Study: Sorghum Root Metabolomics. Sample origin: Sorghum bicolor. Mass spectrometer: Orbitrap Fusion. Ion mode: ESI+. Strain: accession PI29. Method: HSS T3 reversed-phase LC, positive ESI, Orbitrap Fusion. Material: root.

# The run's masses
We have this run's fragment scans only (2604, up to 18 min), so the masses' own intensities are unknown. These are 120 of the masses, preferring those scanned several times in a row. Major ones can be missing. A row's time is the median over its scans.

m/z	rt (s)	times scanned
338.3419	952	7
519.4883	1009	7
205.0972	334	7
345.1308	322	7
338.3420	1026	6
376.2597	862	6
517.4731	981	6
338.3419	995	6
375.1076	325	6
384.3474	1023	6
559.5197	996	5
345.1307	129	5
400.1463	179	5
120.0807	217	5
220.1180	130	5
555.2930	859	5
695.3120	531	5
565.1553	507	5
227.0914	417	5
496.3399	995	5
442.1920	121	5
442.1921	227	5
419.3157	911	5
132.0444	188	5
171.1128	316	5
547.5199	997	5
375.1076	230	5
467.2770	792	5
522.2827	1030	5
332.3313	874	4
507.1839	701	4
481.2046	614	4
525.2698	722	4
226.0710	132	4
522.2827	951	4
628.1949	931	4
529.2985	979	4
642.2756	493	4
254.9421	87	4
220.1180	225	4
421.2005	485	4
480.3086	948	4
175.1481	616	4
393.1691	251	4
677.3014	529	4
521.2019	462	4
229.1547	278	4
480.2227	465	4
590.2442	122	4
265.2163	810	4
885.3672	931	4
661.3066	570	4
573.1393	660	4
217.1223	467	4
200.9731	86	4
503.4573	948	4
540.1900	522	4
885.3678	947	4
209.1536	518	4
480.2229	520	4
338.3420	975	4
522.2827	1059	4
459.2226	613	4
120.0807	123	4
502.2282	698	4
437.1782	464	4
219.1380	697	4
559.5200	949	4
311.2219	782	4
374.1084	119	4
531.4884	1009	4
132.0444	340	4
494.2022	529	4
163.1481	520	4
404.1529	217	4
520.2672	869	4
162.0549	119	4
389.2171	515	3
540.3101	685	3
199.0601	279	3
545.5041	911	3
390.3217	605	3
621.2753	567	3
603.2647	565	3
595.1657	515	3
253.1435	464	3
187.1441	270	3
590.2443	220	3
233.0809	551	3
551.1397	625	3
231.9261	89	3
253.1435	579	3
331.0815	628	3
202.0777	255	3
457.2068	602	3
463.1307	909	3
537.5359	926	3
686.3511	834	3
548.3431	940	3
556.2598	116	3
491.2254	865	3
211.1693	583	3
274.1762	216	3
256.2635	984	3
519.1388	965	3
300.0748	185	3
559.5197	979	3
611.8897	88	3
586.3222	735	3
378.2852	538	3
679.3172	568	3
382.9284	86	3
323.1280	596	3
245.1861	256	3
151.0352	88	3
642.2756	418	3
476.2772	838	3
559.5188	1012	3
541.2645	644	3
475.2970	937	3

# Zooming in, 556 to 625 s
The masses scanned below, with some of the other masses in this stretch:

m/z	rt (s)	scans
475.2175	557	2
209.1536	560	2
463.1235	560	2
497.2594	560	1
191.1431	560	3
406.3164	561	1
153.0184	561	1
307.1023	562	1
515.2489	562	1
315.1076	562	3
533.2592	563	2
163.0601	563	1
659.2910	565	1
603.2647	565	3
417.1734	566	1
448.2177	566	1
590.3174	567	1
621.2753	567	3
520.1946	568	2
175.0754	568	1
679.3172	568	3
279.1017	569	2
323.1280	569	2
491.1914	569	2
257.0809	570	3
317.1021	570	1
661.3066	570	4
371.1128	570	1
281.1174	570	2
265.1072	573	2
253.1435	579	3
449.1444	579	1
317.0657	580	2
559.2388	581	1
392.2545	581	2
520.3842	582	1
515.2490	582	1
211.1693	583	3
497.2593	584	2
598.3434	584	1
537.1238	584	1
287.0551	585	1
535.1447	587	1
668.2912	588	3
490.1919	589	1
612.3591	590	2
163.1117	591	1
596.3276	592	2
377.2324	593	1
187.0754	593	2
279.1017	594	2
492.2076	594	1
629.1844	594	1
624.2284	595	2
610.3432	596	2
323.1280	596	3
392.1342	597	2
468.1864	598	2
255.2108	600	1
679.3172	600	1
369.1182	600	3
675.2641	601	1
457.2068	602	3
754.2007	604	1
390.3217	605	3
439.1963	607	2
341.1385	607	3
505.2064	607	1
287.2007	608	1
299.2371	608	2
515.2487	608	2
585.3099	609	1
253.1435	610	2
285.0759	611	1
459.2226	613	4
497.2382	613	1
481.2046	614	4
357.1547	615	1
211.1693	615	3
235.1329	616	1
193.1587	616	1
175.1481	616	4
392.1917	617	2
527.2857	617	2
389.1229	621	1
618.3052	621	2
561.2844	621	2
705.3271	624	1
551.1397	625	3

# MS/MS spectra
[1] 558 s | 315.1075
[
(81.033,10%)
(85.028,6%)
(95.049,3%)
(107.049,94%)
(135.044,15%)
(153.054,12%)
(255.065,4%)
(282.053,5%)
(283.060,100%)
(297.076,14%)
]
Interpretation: The ion is C14H19O8+.
Assigned peaks: 81.033 C5H5O+ | 85.028 C4H5O2+ | 107.049 C7H7O+ | 135.044 C8H7O2+ | 153.054 C8H9O3+

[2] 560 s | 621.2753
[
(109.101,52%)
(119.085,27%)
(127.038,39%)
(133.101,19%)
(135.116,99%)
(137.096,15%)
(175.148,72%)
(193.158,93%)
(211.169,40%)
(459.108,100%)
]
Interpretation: C28H45O15+; most likely C28H44O15 as [M+H]+. No structure assigned.
Assigned peaks: 109.101 C8H13+ | 119.085 C9H11+ | 127.038 C6H7O3+ | 133.101 C10H13+ | 135.116 C10H15+ | 137.096 C9H13O+ | 175.148 C13H19+ | 193.158 C13H21O+ | 211.169 C13H23O2+

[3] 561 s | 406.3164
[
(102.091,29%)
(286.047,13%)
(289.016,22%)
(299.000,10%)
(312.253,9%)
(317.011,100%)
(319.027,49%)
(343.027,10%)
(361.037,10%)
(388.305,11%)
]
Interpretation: Tentative composition C21H44NO6+. Much of the strong signal is not assigned to this ion.

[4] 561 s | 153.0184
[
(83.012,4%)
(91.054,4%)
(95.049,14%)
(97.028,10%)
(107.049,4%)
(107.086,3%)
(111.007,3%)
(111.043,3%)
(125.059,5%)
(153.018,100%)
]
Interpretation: Mass differences fit C2H2O to 111.007. By mass alone: 111.007 C5H3O3+, 97.028 C5H5O2+, 83.012 C4H3O2+. No confident formula. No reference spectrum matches.

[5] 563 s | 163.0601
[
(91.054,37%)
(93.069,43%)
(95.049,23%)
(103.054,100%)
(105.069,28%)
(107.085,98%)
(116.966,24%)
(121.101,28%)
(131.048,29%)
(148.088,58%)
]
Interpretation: Tentative composition C6H11O5+. Much of the strong signal is not assigned to this ion.

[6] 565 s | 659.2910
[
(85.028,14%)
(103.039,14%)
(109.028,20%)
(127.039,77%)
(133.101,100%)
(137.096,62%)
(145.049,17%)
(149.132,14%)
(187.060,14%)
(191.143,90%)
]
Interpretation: C31H47O15+; most likely C31H46O15 as [M+H]+. No structure assigned.
Assigned peaks: 85.028 C4H5O2+ | 103.039 C4H7O3+ | 109.028 C6H5O2+ | 127.039 C6H7O3+ | 133.101 C10H13+ | 137.096 C9H13O+ | 145.049 C6H9O4+ | 149.132 C11H17+ | 187.060 C8H11O5+ | 191.143 C13H19O+

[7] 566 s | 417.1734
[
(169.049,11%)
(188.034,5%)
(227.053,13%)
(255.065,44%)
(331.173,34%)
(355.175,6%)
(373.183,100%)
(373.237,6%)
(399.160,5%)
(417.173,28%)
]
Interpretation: C17H30NaO10+; most likely C17H30O10 as [M+Na]+. No structure assigned.

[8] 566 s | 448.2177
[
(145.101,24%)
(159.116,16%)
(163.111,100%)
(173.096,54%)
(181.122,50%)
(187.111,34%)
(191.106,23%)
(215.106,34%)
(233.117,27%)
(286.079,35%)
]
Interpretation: C20H34NO10+; most likely C20H30O10 as [M+NH4]+. No structure assigned.
Assigned peaks: 145.101 C11H13+ | 159.116 C12H15+ | 163.111 C11H15O+ | 173.096 C12H13O+ | 181.122 C11H17O2+ | 187.111 C13H15O+ | 191.106 C12H15O2+ | 215.106 C14H15O2+ | 233.117 C14H17O3+
Ranked candidates for C20H30O10 [M+NH4]+: CC(C=CC(=O)O)=CC=CCC(OC1OC(CO)C(O)C(O)C1O)C(C)CC(=O)O 0.27 | CC(=O)OC(C)CC(CC(CC1CC(OC(C)=O)CC(=O)O1)OC(C)=O)OC(C)=O 0.16 | CC(=O)OCC(OC(C)=O)C(OC(C)=O)C1OC(C(=O)O)=C(CCCO)C(C)C1C 0.03 | other 0.54

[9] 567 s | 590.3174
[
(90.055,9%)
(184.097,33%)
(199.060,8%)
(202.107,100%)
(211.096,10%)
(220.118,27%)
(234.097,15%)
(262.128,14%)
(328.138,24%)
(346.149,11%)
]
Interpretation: Candidate ion formulas, none certain: C28H48NO12+, score 0.87. Assuming C28H48NO12+: assigned product ions: 346.149 C15H24NO8+, 328.138 C15H22NO7+, 262.128 C11H20NO6+, 234.097 C9H16NO6+, 220.118 C9H18NO5+, 211.096 C11H15O4+, 202.107 C9H16NO4+, 199.060 C9H11O5+, 184.097 C9H14NO3+. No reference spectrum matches.

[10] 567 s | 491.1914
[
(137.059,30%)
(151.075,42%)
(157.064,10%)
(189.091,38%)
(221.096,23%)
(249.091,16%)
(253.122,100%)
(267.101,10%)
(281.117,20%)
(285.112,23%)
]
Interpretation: Tentative composition C25H31O10+.
Assigned peaks: 137.059 C8H9O2+ | 151.075 C9H11O2+ | 157.064 C11H9O+ | 189.091 C12H13O2+ | 221.096 C16H13O+ | 249.091 C17H13O2+ | 253.122 C17H17O2+ | 267.101 C17H15O3+ | 281.117 C18H17O3+ | 285.112 C17H17O4+

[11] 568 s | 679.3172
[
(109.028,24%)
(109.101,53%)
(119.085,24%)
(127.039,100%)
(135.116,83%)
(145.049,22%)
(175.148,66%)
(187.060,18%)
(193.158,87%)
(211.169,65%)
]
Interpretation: C31H51O16+; most likely C31H50O16 as [M+H]+. No structure assigned.
Assigned peaks: 109.028 C6H5O2+ | 109.101 C8H13+ | 119.085 C9H11+ | 127.039 C6H7O3+ | 135.116 C10H15+ | 145.049 C6H9O4+ | 175.148 C13H19+ | 187.060 C8H11O5+ | 193.158 C13H21O+ | 211.169 C13H23O2+

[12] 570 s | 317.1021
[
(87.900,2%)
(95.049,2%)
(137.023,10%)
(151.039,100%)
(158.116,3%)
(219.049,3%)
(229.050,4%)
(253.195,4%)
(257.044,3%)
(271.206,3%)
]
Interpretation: C17H17O6+; most likely C17H16O6 as [M+H]+. No structure assigned.
Assigned peaks: 137.023 C7H5O3+ | 151.039 C8H7O3+

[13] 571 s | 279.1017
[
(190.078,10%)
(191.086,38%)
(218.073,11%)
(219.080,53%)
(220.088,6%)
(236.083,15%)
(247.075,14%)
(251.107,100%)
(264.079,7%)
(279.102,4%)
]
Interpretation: The ion is C18H15O3+.
Assigned peaks: 191.086 C15H11+ (loss of C3H4O3) | 218.073 C16H10O+• | 219.080 C16H11O+ (loss of C2H4O2) | 247.075 C17H11O2+ (loss of CH4O) | 279.102 C18H15O3+ precursor

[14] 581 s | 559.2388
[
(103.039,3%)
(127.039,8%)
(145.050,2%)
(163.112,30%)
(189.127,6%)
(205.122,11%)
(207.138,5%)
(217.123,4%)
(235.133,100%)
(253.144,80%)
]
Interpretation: The ion is C26H39O13+.

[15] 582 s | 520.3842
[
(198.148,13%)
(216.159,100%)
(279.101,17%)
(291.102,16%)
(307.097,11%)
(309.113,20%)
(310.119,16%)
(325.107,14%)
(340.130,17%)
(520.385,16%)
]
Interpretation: Tentative composition C27H54NO8+.
Assigned peaks: 198.148 C11H20NO2+ | 216.159 C11H22NO3+ | 520.385 C27H54NO8+ precursor

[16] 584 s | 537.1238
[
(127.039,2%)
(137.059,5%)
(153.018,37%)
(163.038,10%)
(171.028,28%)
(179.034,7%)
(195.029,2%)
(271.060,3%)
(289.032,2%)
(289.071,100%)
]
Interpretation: [M+H]+ of C24H24O14; a weak lead is O=C(O)CC(=O)OCC1OC(Oc2cc(O)c3c(c2)OC(c2ccc(O)c(O)c2)CC3=O)C(O)C(O)C1O or something close to it.
Assigned peaks: 137.059 C8H9O2+ | 153.018 C7H5O4+ | 163.038 C9H7O3+ | 171.028 C7H7O5+ | 179.034 C9H7O4+ | 289.071 C15H13O6+
Ranked candidates for C24H24O14 [M+H]+: O=C(O)CC(=O)OCC1OC(Oc2cc(O)c3c(c2)OC(c2ccc(O)c(O)c2)CC3=O)C(O)C(O)C1O 0.45 | O=C(O)CC(=O)OCC1OC(Oc2ccc3c(c2O)OC(c2ccc(O)c(O)c2)CC3=O)C(O)C(O)C1O (in silico) 0.05 | O=C(O)CC(=O)OCC1OC(Oc2ccc(C3CC(=O)c4c(O)cc(O)cc4O3)cc2O)C(O)C(O)C1O (in silico) 0.03 | other 0.47

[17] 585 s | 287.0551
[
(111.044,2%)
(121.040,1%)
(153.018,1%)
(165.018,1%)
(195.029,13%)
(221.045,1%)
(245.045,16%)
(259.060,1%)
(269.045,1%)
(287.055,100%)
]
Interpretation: The ion is C15H11O6+.

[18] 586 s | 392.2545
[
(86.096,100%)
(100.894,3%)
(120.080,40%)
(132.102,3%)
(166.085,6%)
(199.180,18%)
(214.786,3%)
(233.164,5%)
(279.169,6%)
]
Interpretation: C21H34N3O4+; most likely C21H33N3O4 as [M+H]+. No structure assigned. Likely class: Polypeptides.
Assigned peaks: 86.096 C5H12N+ | 120.080 C8H10N+ | 166.085 C9H12NO2+ | 199.180 C11H23N2O+ | 233.164 C14H21N2O+ | 279.169 C15H23N2O3+
Ranked candidates for C21H33N3O4 [M+H]+: Leu-Leu-Phe, CC(C)CC(N)C(=O)NC(CC(C)C)C(=O)NC(Cc1ccccc1)C(=O)O 0.14 | Ile-Leu-Phe, CCC(C)C(N)C(=O)NC(CC(C)C)C(=O)NC(Cc1ccccc1)C(=O)O 0.05 | Ile-Ile-Phe, CCC(C)C(N)C(=O)NC(C(=O)NC(Cc1ccccc1)C(=O)O)C(C)CC 0.04 | Leu-Ile-Phe, CCC(C)C(NC(=O)C(N)CC(C)C)C(=O)NC(Cc1ccccc1)C(=O)O 0.03 | other 0.74

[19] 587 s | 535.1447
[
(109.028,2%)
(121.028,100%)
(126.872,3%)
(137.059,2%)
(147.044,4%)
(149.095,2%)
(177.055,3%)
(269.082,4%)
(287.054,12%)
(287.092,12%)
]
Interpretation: Tentative composition C25H27O13+.
Assigned peaks: 121.028 C7H5O2+ | 287.054 C15H11O6+

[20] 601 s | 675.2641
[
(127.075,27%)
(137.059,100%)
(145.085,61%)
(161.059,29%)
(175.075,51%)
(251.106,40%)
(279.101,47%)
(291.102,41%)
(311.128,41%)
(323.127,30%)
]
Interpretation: Tentative composition C34H43O14+.
Assigned peaks: 127.075 C7H11O2+ | 137.059 C8H9O2+ | 145.085 C7H13O3+ | 161.059 C10H9O2+ | 175.075 C11H11O2+ | 251.106 C17H15O2+ | 279.101 C18H15O3+ | 323.127 C20H19O4+

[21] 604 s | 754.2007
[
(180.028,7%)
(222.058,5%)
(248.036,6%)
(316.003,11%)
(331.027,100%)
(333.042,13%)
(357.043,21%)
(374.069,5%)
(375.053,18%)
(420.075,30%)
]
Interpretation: Candidate ion formulas, none certain: C27H41NNaO22+, score 0.18. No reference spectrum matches.

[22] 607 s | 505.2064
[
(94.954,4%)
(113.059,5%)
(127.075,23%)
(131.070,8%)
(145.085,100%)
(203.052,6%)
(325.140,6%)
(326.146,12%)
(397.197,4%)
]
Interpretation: Tentative composition C24H34NaO10+. This ion alone may not settle the call.
Assigned peaks: 113.059 C6H9O2+ | 127.075 C7H11O2+ | 131.070 C6H11O3+ | 145.085 C7H13O3+ | 203.052 C6H12NaO6+ | 325.140 C18H22NaO4+ | 397.197 C22H30NaO5+

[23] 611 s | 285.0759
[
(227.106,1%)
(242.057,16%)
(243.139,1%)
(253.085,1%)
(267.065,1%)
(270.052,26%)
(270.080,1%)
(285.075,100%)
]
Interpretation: The ion is C16H13O5+.
Assigned peaks: 242.057 C14H10O4+• | 270.052 C15H10O5+• | 285.075 C16H13O5+ precursor

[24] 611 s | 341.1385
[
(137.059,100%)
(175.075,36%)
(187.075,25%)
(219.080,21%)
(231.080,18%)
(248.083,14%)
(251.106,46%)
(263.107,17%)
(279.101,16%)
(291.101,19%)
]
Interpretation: The ion is C20H21O5+.
Assigned peaks: 137.059 C8H9O2+ | 175.075 C11H11O2+ | 187.075 C12H11O2+ | 219.080 C16H11O+ | 231.080 C17H11O+ | 248.083 C17H12O2+• | 251.106 C17H15O2+ (loss of C3H6O3) | 279.101 C18H15O3+ (loss of C2H6O2) | 291.101 C19H15O3+

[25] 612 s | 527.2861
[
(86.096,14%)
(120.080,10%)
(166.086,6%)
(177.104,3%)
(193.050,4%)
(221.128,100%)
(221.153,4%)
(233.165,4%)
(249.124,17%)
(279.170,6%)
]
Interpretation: The ion is C28H39N4O6+.
Assigned peaks: 86.096 C5H12N+ | 120.080 C8H10N+ | 166.086 C9H12NO2+ | 221.128 C12H17N2O2+ | 221.153 C14H21O2+ | 279.170 C15H23N2O3+

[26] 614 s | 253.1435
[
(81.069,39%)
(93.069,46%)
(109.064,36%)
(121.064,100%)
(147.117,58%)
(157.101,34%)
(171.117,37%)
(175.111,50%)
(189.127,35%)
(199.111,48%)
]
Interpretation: The ion is C14H21O4+.
Assigned peaks: 81.069 C6H9+ | 93.069 C7H9+ | 109.064 C7H9O+ | 121.064 C8H9O+ | 147.117 C11H15+ | 157.101 C12H13+ | 171.117 C13H15+ | 175.111 C12H15O+ (loss of C2H6O3) | 189.127 C13H17O+ (loss of CH2O2 + H2O) | 199.111 C14H15O+ (loss of 3 H2O)

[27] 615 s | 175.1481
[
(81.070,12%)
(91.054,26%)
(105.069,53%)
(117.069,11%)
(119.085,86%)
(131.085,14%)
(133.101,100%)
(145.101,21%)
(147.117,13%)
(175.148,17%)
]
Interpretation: The ion is C13H19+.
Assigned peaks: 81.070 C6H9+ (loss of C7H10) | 91.054 C7H7+ (loss of C6H12) | 105.069 C8H9+ (loss of C5H10) | 117.069 C9H9+ (loss of C4H10) | 119.085 C9H11+ (loss of C4H8) | 131.085 C10H11+ (loss of C3H8) | 133.101 C10H13+ (loss of C3H6) | 145.101 C11H13+ (loss of C2H6) | 147.117 C11H15+ (loss of C2H4) | 175.148 C13H19+ precursor

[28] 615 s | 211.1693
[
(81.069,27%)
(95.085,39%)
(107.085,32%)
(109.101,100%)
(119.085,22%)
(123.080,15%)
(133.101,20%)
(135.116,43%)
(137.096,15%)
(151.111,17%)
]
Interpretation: The ion is C13H23O2+.
Assigned peaks: 81.069 C6H9+ | 95.085 C7H11+ | 107.085 C8H11+ | 109.101 C8H13+ | 123.080 C8H11O+ (loss of C5H12O) | 133.101 C10H13+ | 135.116 C10H15+ (loss of C3H8O2) | 137.096 C9H13O+ (loss of C4H10O) | 151.111 C10H15O+ (loss of C3H8O)

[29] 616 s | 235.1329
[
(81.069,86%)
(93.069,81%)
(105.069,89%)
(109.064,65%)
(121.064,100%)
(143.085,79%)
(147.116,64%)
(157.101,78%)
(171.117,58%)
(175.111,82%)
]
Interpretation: The ion is C14H19O3+.
Assigned peaks: 81.069 C6H9+ | 93.069 C7H9+ | 105.069 C8H9+ | 109.064 C7H9O+ | 121.064 C8H9O+ | 143.085 C11H11+ (loss of C3H8O3) | 147.116 C11H15+ (loss of C3H4O3) | 157.101 C12H13+ (loss of C2H6O3) | 171.117 C13H15+ (loss of CH2O2 + H2O) | 175.111 C12H15O+ (loss of C2H4O2)

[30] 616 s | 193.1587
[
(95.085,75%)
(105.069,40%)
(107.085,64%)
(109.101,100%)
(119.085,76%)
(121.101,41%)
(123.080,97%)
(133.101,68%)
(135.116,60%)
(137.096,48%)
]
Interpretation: The ion is C13H21O+.
Assigned peaks: 95.085 C7H11+ (loss of C6H10O) | 105.069 C8H9+ (loss of C5H12O) | 107.085 C8H11+ (loss of C5H10O) | 109.101 C8H13+ (loss of C5H8O) | 119.085 C9H11+ (loss of C4H10O) | 121.101 C9H13+ (loss of C4H8O) | 123.080 C8H11O+ (loss of C5H10) | 133.101 C10H13+ (loss of C3H8O) | 135.116 C10H15+ (loss of C3H6O) | 137.096 C9H13O+ (loss of C4H8)

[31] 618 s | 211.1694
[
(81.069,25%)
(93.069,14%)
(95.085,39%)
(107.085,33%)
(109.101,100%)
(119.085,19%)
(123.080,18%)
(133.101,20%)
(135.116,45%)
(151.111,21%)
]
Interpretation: The ion is C13H23O2+.
Assigned peaks: 81.069 C6H9+ | 93.069 C7H9+ | 95.085 C7H11+ | 107.085 C8H11+ | 109.101 C8H13+ | 123.080 C8H11O+ (loss of C5H12O) | 133.101 C10H13+ | 135.116 C10H15+ (loss of C3H8O2) | 151.111 C10H15O+ (loss of C3H8O)

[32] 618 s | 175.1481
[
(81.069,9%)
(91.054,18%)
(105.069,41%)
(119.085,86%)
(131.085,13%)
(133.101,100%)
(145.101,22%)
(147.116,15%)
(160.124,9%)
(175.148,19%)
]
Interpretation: The ion is C13H19+.
Assigned peaks: 81.069 C6H9+ (loss of C7H10) | 91.054 C7H7+ (loss of C6H12) | 105.069 C8H9+ (loss of C5H10) | 119.085 C9H11+ (loss of C4H8) | 131.085 C10H11+ (loss of C3H8) | 133.101 C10H13+ (loss of C3H6) | 145.101 C11H13+ (loss of C2H6) | 147.116 C11H15+ (loss of C2H4) | 175.148 C13H19+ precursor

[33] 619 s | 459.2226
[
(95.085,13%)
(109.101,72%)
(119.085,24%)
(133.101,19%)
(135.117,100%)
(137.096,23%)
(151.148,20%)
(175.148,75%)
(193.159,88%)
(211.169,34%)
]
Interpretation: [M+H]+ of C22H34O10; a weak lead is CC1=CC(=O)CC(C)(C)C1CCC(C)OC1OC(COC(=O)CC(=O)O)C(O)C(O)C1O or something close to it.
Assigned peaks: 95.085 C7H11+ | 109.101 C8H13+ | 119.085 C9H11+ | 133.101 C10H13+ | 135.117 C10H15+ | 137.096 C9H13O+ | 151.148 C11H19+ | 175.148 C13H19+ | 193.159 C13H21O+ | 211.169 C13H23O2+

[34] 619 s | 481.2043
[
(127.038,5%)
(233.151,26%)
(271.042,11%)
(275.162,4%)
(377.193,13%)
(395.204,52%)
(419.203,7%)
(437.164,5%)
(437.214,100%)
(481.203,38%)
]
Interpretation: Comes out with scan 33, and the two masses fit one molecule, C22H34O10, as [M+H]+ there and [M+Na]+ here. So this ion is probably C22H34NaO10+.
Assigned peaks: 127.038 C6H7O3+ | 233.151 C13H22NaO2+ | 271.042 C9H12NaO8+ | 275.162 C15H24NaO3+ | 377.193 C19H30NaO6+ | 395.204 C19H32NaO7+ (loss of C3H2O3) | 419.203 C21H32NaO7+ (loss of CH2O3) | 437.214 C21H34NaO8+ (loss of CO2) | 481.203 C22H34NaO10+ precursor
Ranked candidates for C22H34O10 [M+Na]+: CC1=CC(=O)CC(C)(C)C1CCC(C)OC1OC(COC(=O)CC(=O)O)C(O)C(O)C1O 0.35 | other 0.65

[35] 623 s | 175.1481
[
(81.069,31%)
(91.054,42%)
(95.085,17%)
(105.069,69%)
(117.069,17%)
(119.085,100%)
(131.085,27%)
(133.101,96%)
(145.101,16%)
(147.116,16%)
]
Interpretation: The ion is C13H19+.
Assigned peaks: 81.069 C6H9+ (loss of C7H10) | 91.054 C7H7+ (loss of C6H12) | 95.085 C7H11+ (loss of C6H8) | 105.069 C8H9+ (loss of C5H10) | 117.069 C9H9+ (loss of C4H10) | 119.085 C9H11+ (loss of C4H8) | 131.085 C10H11+ (loss of C3H8) | 133.101 C10H13+ (loss of C3H6) | 145.101 C11H13+ (loss of C2H6) | 147.116 C11H15+ (loss of C2H4)

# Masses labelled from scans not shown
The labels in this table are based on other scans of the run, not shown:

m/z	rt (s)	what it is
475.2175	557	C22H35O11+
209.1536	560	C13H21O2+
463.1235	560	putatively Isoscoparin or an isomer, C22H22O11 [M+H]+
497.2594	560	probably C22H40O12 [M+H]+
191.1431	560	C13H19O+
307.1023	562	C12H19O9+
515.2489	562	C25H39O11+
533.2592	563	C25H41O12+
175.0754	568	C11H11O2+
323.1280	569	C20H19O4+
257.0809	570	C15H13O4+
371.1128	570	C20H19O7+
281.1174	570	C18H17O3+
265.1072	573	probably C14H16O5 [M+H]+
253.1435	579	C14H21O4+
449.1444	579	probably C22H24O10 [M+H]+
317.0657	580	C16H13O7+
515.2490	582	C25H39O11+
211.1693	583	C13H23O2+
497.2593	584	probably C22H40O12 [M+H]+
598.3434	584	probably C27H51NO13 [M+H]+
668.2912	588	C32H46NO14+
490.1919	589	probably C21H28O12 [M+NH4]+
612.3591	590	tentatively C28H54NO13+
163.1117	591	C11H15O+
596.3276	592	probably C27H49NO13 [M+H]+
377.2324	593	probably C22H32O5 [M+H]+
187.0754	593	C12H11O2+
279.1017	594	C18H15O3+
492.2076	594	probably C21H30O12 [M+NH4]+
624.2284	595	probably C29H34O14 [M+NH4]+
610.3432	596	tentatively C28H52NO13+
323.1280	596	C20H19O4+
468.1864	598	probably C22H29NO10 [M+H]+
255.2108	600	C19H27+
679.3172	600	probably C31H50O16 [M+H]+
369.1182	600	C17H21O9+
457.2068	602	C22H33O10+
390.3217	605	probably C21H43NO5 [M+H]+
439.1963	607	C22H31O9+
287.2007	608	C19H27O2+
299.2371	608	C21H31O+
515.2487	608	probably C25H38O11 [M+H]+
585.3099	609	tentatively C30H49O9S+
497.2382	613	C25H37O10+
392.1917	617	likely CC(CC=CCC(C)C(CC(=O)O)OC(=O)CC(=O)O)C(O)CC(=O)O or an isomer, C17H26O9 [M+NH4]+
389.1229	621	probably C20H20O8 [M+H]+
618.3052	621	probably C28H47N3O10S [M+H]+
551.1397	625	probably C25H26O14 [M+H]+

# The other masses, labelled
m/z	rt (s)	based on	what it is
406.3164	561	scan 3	tentatively C21H44NO6+ (the spectrum may be mixed)
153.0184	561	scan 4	unknown
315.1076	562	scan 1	C14H19O8+
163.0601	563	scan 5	tentatively C6H11O5+ (the spectrum may be mixed)
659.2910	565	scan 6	probably C31H46O15 [M+H]+
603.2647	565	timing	probably [M+H-H2O]+ of the molecule that gives 621.2753 (C28H44O15)
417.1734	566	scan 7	probably C17H30O10 [M+Na]+
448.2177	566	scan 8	probably C20H30O10 [M+NH4]+
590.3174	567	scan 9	unknown
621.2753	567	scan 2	probably C28H44O15 [M+H]+
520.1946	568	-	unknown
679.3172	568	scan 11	probably C31H50O16 [M+H]+
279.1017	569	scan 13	C18H15O3+
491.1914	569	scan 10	tentatively C25H31O10+
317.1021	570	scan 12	probably C17H16O6 [M+H]+
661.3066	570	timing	probably [M+H-H2O]+ of the molecule that gives 679.3172 (C31H50O16)
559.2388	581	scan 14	probably C26H39O13+
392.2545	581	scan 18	probably C21H33N3O4 [M+H]+
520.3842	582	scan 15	tentatively C27H54NO8+
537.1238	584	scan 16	tentatively O=C(O)CC(=O)OCC1OC(Oc2cc(O)c3c(c2)OC(c2ccc(O)c(O)c2)CC3=O)C(O)C(O)C1O or an isomer, C24H24O14 [M+H]+
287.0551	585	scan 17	probably C15H11O6+
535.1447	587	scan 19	tentatively C25H27O13+
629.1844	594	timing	probably [M+Na]+ of the molecule that gives 624.2284 (C29H34O14)
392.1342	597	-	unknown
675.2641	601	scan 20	tentatively C34H43O14+
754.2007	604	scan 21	unknown
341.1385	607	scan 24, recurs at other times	C20H21O5+ (perhaps background, or a peak's tail)
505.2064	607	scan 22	tentatively C24H34NaO10+
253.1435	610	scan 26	C14H21O4+
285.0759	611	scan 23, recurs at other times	C16H13O5+ (perhaps background, or a peak's tail)
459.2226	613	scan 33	tentatively CC1=CC(=O)CC(C)(C)C1CCC(C)OC1OC(COC(=O)CC(=O)O)C(O)C(O)C1O or an isomer, C22H34O10 [M+H]+
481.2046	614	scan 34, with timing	probably [M+Na]+ of the molecule that gives 459.2226 (C22H34O10)
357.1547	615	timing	probably [M+H-H2O]+ of the molecule that gives 392.1917 (C17H26O9)
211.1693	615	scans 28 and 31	C13H23O2+
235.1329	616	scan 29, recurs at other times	C14H19O3+ (perhaps background, or a peak's tail)
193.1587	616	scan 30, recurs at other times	C13H21O+ (perhaps background, or a peak's tail)
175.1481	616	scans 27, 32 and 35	C13H19+
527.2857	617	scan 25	C28H39N4O6+
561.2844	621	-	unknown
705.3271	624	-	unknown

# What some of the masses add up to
- At 567 s, 2 masses probably come from one molecule, C28H44O15: 621.2753 [M+H]+ and 603.2647 [M+H-H2O]+.
- At 568 s, 2 masses probably come from one molecule, C31H50O16: 679.3172 [M+H]+ and 661.3066 [M+H-H2O]+.
- At 595 s, 2 masses probably come from one molecule, C29H34O14: 624.2284 [M+NH4]+ and 629.1844 [M+Na]+.
- At 613 s, 2 masses probably come from one molecule, tentatively CC1=CC(=O)CC(C)(C)C1CCC(C)OC1OC(COC(=O)CC(=O)O)C(O)C(O)C1O or an isomer (C22H34O10): 459.2226 [M+H]+ and 481.2046 [M+Na]+.
- At 617 s, 2 masses probably come from one molecule, likely CC(CC=CCC(C)C(CC(=O)O)OC(=O)CC(=O)O)C(O)CC(=O)O or an isomer (C17H26O9): 392.1917 [M+NH4]+ and 357.1547 [M+H-H2O]+.